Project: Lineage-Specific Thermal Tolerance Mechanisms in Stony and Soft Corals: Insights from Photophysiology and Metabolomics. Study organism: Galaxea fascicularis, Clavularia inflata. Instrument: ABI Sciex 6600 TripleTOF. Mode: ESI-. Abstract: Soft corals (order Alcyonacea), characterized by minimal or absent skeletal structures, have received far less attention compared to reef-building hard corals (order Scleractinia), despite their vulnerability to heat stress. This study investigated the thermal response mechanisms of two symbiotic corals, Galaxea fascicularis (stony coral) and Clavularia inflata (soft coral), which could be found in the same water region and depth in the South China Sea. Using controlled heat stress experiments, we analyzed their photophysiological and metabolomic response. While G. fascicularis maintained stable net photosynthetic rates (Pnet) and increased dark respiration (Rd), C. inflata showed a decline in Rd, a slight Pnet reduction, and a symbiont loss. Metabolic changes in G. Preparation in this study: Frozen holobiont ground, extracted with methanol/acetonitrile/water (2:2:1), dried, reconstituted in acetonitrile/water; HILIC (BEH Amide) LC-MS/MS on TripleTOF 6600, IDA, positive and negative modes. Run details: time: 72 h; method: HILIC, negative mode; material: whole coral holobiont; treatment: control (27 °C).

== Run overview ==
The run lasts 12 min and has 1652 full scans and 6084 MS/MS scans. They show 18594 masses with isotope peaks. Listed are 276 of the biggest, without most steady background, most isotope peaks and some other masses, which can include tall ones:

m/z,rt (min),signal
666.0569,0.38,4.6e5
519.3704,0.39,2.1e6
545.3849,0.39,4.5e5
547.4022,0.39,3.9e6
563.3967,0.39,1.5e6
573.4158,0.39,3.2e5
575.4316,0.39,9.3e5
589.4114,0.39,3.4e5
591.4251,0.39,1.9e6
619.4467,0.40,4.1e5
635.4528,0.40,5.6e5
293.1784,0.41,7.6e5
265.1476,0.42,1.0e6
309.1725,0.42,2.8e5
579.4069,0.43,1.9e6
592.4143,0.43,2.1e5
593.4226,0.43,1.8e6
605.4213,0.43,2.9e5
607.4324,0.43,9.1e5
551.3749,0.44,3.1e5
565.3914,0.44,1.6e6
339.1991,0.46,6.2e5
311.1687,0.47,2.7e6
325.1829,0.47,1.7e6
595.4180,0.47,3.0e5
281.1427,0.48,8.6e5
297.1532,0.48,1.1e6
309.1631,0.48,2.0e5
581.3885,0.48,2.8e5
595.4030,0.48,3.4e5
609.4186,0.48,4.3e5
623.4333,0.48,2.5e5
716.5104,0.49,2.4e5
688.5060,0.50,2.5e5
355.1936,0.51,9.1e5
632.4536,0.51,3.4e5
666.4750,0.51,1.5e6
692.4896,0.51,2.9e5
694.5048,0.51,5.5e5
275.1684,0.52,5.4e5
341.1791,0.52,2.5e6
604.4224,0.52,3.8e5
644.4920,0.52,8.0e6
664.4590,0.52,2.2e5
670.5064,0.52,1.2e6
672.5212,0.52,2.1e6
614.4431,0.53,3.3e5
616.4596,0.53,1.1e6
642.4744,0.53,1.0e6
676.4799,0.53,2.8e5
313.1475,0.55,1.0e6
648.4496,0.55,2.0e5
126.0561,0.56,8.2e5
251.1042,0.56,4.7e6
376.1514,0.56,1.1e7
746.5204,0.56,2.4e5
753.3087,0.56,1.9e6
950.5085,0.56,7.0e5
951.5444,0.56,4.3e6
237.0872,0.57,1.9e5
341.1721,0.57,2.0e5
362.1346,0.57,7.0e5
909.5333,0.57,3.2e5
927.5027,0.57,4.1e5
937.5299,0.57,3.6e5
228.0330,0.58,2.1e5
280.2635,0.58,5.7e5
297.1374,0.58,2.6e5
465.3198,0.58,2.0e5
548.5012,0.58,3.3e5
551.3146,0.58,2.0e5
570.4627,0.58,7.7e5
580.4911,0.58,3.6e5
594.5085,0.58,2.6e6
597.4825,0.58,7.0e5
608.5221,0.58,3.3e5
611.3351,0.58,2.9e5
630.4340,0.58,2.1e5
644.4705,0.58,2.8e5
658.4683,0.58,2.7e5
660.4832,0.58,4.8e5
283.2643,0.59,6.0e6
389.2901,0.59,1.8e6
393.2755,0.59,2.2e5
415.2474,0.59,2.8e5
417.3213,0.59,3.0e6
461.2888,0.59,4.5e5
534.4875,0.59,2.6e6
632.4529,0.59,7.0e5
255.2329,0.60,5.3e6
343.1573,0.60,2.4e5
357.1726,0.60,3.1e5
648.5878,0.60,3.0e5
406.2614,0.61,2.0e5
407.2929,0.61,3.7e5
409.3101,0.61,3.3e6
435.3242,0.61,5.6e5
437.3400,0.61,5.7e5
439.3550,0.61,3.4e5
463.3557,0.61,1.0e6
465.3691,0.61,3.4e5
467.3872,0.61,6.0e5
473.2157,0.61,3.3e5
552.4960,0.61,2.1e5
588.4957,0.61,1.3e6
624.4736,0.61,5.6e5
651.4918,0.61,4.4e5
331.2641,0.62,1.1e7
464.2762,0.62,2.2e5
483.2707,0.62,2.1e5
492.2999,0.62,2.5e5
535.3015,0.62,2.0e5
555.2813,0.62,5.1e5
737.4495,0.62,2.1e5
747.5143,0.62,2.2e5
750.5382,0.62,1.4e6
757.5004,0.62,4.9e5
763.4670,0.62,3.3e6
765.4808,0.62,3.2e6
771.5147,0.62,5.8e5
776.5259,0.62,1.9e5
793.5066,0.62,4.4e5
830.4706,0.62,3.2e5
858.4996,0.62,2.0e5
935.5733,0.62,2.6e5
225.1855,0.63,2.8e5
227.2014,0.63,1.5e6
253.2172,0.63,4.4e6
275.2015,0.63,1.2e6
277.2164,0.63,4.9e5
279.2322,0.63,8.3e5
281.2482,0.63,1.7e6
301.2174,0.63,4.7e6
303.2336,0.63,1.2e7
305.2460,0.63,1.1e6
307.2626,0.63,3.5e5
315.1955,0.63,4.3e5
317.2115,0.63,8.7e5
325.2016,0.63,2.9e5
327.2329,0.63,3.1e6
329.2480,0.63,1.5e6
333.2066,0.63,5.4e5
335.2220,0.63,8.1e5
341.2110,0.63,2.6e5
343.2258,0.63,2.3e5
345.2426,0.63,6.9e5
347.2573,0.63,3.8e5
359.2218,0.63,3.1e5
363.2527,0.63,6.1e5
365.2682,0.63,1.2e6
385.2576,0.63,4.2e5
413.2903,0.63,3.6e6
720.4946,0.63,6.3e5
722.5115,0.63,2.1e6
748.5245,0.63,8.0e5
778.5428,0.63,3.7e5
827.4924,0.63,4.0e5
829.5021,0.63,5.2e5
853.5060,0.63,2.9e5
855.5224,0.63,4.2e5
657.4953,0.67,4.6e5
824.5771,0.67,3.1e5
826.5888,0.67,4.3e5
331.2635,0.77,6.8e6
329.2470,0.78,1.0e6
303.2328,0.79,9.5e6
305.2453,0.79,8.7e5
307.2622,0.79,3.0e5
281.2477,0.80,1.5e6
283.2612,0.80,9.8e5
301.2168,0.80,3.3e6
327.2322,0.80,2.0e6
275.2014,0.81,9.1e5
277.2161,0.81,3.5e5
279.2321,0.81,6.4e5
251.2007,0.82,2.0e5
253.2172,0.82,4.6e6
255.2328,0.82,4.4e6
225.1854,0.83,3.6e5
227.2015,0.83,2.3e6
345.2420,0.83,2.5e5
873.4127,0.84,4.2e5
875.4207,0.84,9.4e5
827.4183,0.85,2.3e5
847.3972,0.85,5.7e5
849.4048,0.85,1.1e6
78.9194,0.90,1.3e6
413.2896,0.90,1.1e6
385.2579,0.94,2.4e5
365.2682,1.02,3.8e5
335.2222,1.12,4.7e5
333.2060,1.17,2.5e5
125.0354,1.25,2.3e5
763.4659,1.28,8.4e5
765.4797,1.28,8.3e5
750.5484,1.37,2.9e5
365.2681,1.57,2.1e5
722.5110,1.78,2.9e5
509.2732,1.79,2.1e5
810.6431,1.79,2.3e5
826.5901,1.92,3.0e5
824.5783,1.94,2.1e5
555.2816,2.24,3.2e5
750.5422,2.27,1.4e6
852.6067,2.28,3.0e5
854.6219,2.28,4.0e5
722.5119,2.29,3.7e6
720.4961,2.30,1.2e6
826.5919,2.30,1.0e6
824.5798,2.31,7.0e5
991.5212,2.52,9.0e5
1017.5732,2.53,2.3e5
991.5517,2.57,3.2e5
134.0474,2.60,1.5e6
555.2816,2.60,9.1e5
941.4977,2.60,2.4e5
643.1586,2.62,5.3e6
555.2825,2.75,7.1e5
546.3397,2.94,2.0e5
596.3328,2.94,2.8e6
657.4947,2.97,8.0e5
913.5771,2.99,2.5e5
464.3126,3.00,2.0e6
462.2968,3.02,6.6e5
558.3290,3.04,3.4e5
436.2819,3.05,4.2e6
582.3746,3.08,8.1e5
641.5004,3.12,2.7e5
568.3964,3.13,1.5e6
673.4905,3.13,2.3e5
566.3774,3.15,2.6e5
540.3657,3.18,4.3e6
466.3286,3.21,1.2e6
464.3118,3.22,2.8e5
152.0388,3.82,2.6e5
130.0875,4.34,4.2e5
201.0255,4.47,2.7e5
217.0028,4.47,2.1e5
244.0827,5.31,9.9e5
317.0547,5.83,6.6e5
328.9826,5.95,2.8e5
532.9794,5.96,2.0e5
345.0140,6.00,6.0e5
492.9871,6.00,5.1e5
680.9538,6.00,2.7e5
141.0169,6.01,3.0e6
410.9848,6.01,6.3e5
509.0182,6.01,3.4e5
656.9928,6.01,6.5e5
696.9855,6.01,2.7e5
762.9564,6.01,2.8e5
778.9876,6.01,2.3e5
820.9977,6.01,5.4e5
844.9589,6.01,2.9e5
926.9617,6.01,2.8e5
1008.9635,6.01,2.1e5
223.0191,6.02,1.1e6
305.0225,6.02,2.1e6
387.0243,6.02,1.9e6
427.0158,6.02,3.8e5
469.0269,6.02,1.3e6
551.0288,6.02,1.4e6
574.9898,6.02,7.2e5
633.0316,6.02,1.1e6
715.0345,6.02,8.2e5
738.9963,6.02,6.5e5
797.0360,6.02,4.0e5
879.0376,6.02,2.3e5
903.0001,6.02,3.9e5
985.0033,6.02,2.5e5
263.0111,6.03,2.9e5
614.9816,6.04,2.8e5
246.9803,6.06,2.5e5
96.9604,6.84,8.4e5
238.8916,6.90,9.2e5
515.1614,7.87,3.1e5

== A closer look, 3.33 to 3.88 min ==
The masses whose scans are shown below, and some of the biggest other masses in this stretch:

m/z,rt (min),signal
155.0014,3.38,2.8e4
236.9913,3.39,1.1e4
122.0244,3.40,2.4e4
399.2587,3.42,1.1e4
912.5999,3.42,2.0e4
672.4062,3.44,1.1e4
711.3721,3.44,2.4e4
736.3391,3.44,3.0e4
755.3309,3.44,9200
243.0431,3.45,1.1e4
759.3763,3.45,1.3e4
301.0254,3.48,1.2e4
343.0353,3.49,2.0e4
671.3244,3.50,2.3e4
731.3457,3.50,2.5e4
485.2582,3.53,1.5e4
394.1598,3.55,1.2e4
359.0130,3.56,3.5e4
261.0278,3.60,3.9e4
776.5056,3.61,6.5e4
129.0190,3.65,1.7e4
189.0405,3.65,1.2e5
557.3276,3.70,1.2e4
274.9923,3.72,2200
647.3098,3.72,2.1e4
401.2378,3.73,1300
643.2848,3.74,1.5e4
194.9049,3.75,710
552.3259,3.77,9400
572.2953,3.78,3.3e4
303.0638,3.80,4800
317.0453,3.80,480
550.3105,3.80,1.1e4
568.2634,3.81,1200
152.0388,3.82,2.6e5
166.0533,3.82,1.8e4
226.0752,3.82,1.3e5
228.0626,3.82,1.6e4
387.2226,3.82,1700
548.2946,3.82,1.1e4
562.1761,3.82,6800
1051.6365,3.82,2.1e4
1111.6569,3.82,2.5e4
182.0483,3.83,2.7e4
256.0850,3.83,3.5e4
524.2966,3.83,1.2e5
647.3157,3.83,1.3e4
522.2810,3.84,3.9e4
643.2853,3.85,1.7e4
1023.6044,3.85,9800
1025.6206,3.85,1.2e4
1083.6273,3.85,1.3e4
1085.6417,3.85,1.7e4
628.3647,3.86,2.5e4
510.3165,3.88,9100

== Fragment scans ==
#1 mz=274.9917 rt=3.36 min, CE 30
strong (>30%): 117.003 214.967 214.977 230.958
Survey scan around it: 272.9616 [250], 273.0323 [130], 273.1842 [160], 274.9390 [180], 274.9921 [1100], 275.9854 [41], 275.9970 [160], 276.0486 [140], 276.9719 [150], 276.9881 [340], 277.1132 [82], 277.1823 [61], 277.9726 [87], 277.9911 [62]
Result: Likely inorganic or metal-containing ion.

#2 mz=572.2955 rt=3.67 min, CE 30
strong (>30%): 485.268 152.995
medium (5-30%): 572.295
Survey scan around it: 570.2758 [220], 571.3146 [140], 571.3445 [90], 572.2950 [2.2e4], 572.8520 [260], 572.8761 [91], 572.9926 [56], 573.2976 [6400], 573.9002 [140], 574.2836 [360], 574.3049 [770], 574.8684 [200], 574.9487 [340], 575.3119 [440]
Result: A weak lead: LPS 20:1, C26H50NO9P, [M+Na-2H]-. This ion alone may not settle the call.

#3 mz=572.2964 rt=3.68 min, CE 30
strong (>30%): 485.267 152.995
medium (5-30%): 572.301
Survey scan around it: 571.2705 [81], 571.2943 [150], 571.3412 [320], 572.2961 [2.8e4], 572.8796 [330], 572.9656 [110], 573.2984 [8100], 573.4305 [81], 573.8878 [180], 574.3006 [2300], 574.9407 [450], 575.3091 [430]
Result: A weak lead: LPS 20:1, C26H50NO9P, [M+Na-2H]-. This ion alone may not settle the call.

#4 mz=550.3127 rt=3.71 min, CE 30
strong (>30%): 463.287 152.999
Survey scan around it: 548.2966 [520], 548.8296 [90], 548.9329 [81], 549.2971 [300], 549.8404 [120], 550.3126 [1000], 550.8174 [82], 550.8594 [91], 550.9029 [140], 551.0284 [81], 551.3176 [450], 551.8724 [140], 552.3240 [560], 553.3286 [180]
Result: Comes out with scan 2, and the two masses fit one molecule, C26H50NO9P, as [M+Na-2H]- there and [M-H]- here. The ion is then C26H49NO9P-.

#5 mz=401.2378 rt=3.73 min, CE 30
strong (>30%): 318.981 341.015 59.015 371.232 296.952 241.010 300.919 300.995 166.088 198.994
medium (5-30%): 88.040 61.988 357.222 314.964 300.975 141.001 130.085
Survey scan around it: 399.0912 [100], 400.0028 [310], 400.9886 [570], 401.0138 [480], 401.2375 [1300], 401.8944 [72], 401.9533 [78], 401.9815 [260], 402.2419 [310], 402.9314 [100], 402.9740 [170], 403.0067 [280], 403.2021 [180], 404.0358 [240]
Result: Low-mass fragments fit 88.040 C3H6NO2-, 59.015 C2H3O2-.

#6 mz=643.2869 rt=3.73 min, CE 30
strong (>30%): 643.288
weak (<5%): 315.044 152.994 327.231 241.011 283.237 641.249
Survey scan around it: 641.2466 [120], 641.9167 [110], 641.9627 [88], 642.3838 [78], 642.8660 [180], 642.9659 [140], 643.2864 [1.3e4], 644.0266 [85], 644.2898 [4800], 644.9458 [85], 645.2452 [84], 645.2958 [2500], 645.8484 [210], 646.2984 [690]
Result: lysophosphatidylinositol; LPI 22:6; C31H49O12P; [M-H]-. Double-bond position and branching are not determined.
Fragment ions:
- 241.011 C6H10O8P-
- 643.288 precursor

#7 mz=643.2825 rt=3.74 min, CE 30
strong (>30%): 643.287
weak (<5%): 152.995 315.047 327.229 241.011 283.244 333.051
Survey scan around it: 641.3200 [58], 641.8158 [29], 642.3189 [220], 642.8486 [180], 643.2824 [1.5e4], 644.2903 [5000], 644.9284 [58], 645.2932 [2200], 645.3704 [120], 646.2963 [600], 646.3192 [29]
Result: [M-H]- of LPI 22:6, C31H49O12P; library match, given at the level the spectrum supports. Double-bond position and branching are not determined. Belongs to lysophosphatidylinositol.
Fragment ions:
- 152.995 C3H6O5P-
- 241.011 C6H10O8P-
- 283.244 C21H31-
- 327.229 C15H36O5P-
- 333.051 C16H14O6P-
- 643.287 precursor

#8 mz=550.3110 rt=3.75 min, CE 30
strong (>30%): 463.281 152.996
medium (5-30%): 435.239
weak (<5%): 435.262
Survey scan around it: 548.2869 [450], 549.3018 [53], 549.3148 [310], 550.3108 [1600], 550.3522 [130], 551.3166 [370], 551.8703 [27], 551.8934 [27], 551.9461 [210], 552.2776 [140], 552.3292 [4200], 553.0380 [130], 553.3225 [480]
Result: Comes out with scan 2, and together they fit one molecule, C26H50NO9P, as [M+Na-2H]- there and [M-H]- here. So this ion is probably C26H49NO9P-.
Fragment ions:
- 152.996 C3H6O5P-
- 463.281 C23H44O7P- (loss of C3H5NO2)

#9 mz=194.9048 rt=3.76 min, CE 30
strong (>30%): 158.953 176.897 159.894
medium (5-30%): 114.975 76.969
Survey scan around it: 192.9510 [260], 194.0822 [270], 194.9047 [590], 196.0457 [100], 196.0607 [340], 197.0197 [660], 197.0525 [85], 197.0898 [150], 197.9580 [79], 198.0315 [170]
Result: Likely inorganic or metal-containing ion. A better scan would help confirm this.

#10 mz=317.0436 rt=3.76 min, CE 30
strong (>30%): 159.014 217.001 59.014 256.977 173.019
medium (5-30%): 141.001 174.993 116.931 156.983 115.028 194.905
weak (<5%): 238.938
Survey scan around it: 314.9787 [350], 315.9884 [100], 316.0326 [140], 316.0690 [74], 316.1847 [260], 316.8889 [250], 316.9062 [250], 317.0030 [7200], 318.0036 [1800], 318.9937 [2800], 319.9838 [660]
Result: Low-mass fragments fit 59.014 C2H3O2-. The spectrum may be mixed.

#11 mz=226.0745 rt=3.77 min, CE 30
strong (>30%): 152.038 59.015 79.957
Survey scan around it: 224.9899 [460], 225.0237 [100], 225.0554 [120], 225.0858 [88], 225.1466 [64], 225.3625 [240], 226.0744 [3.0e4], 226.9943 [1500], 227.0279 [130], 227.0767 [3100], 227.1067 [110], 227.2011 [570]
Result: Candidate ion formulas, none certain: C7H16NO5S- 0.64. The first would be C7H17NO5S as [M-H]-. Assuming C7H16NO5S-: assigned product ions: 152.038 C4H10NO3S-, 59.015 C2H3O2-.

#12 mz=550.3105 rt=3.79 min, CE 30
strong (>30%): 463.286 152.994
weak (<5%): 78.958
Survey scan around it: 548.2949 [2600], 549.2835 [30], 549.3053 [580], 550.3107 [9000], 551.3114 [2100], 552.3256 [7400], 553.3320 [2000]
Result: Comes out with scan 2, and together they fit one molecule, C26H50NO9P, as [M+Na-2H]- there and [M-H]- here. So this ion is probably C26H49NO9P-.

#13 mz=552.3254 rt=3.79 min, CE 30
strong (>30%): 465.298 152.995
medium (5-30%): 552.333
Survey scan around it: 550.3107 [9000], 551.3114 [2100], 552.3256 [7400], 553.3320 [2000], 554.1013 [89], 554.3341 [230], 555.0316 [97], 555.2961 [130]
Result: Best ion formula, uncertain: C26H51NO9P-.
Fragment ions:
- 152.995 C3H6O5P-
- 465.298 C23H46O7P- (loss of C3H5NO2)
- 552.333 precursor

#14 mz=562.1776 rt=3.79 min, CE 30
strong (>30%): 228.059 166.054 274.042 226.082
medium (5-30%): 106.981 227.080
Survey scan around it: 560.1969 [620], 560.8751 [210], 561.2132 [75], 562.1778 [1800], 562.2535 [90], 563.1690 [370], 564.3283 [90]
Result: Candidate ion formulas, none certain: C22H33N3O12P- 0.09.

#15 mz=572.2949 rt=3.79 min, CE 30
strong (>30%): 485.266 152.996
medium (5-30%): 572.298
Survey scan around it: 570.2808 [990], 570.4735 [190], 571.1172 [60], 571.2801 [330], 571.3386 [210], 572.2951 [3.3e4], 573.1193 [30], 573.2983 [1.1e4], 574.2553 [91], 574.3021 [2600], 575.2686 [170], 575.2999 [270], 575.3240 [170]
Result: A weak lead: LPS 20:1, C26H50NO9P, [M+Na-2H]-. This ion alone may not settle the call.

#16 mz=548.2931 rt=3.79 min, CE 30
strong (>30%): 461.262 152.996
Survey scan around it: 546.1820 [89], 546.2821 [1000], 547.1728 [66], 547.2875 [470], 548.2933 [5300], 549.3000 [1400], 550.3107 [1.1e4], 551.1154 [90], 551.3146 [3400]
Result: Best ion formula, uncertain: C26H47NO9P-.

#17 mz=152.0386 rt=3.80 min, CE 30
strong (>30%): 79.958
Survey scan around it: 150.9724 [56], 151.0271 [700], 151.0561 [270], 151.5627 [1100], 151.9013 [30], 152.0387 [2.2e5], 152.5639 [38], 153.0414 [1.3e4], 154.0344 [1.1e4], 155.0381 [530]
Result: Best ion formula, uncertain: C5H4N5O-. What was isolated is the M+2 isotope of that ion.

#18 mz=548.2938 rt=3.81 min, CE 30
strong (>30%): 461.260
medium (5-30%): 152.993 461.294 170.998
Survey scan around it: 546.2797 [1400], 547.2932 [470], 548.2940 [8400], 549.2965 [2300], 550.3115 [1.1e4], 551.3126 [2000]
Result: Best ion formula, uncertain: C26H47NO9P-.

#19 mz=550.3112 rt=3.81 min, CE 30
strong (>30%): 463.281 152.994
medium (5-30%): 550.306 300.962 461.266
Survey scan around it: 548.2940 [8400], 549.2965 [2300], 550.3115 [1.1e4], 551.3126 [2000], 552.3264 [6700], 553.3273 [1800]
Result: Comes out with scan 2, and together they fit one molecule, C26H50NO9P, as [M+Na-2H]- there and [M-H]- here. That would make the ion C26H49NO9P-.
Fragment ions:
- 461.266 C23H42O7P- (loss of C3H7NO2)
- 463.281 C23H44O7P- (loss of C3H5NO2)

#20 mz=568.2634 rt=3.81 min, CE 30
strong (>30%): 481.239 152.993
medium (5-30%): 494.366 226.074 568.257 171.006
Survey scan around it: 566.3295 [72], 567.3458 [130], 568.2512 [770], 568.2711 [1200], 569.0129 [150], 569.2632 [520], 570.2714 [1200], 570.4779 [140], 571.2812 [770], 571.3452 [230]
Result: The ion is C28H43NO9P-. A better scan would help confirm this.

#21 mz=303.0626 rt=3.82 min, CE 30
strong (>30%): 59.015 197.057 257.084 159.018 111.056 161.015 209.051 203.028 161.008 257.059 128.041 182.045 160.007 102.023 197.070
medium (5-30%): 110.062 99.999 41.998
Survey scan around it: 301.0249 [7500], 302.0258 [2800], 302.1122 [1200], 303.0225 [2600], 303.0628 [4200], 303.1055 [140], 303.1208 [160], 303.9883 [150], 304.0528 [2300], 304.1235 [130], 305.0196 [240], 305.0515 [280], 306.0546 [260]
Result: Neutral losses: CH2O2 to 257.059. Low-mass fragments fit 110.062 C6H8NO-, 59.015 C2H3O2-.

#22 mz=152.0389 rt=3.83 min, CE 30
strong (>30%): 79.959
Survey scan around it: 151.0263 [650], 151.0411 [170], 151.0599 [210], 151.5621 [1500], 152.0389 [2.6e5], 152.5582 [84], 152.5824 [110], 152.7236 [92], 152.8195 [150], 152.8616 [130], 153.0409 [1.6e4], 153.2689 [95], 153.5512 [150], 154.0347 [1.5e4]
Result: Best ion formula, uncertain: C5H4N5O-. What was isolated is the M+2 isotope of that ion.

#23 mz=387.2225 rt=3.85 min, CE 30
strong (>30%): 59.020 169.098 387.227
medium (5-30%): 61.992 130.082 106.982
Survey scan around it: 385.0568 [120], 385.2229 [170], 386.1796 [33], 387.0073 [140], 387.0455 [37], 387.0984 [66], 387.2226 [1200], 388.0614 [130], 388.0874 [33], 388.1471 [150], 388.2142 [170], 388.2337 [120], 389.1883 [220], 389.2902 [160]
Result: Best ion formula, uncertain: C17H31N4O6-. A better scan would help confirm this.

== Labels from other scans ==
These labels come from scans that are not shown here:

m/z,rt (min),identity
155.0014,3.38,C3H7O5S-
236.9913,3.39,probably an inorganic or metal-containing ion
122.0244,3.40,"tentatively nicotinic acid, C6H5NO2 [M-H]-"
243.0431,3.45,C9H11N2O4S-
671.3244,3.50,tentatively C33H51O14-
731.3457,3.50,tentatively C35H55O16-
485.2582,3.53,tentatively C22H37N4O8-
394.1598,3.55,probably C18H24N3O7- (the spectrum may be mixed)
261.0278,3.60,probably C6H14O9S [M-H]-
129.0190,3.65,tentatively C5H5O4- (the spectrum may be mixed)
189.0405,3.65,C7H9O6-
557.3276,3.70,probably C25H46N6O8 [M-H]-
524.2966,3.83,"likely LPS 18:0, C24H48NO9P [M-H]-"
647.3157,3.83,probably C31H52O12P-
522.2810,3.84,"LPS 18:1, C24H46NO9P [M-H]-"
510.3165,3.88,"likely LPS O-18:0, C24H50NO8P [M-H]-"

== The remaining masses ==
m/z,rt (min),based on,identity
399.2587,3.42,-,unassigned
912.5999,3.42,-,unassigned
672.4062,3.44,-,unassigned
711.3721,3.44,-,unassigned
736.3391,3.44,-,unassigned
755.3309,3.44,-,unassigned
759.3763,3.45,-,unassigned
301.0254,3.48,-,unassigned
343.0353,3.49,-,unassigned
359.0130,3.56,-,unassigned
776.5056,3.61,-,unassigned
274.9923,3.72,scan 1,probably an inorganic or metal-containing ion
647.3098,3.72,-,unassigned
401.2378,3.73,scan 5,unassigned
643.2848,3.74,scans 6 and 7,"LPI 22:6, C31H49O12P [M-H]-"
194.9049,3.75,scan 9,probably an inorganic or metal-containing ion
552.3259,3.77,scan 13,tentatively C26H51NO9P-
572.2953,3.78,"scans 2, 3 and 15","tentatively LPS 20:1, C26H50NO9P [M+Na-2H]-"
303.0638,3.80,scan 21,unassigned
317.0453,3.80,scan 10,unassigned
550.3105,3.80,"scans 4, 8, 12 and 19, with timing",probably [M-H]- of the molecule that gives 572.2953 (tentatively LPS 20:1)
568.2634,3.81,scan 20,probably C28H43NO9P-
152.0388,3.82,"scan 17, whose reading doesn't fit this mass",unassigned
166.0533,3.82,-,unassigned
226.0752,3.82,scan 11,unassigned
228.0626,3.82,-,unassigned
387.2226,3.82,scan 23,tentatively C17H31N4O6-
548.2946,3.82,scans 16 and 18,tentatively C26H47NO9P-
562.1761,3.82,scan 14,unassigned
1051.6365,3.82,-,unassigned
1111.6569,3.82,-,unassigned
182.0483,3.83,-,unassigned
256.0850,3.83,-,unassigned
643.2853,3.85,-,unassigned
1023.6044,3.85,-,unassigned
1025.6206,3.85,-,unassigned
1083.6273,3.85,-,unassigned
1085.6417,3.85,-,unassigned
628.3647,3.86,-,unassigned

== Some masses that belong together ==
- At 3.78 min, 2 masses probably come from one molecule, tentatively LPS 20:1 (C26H50NO9P): 572.2953 [M+Na-2H]- and 550.3105 [M-H]-.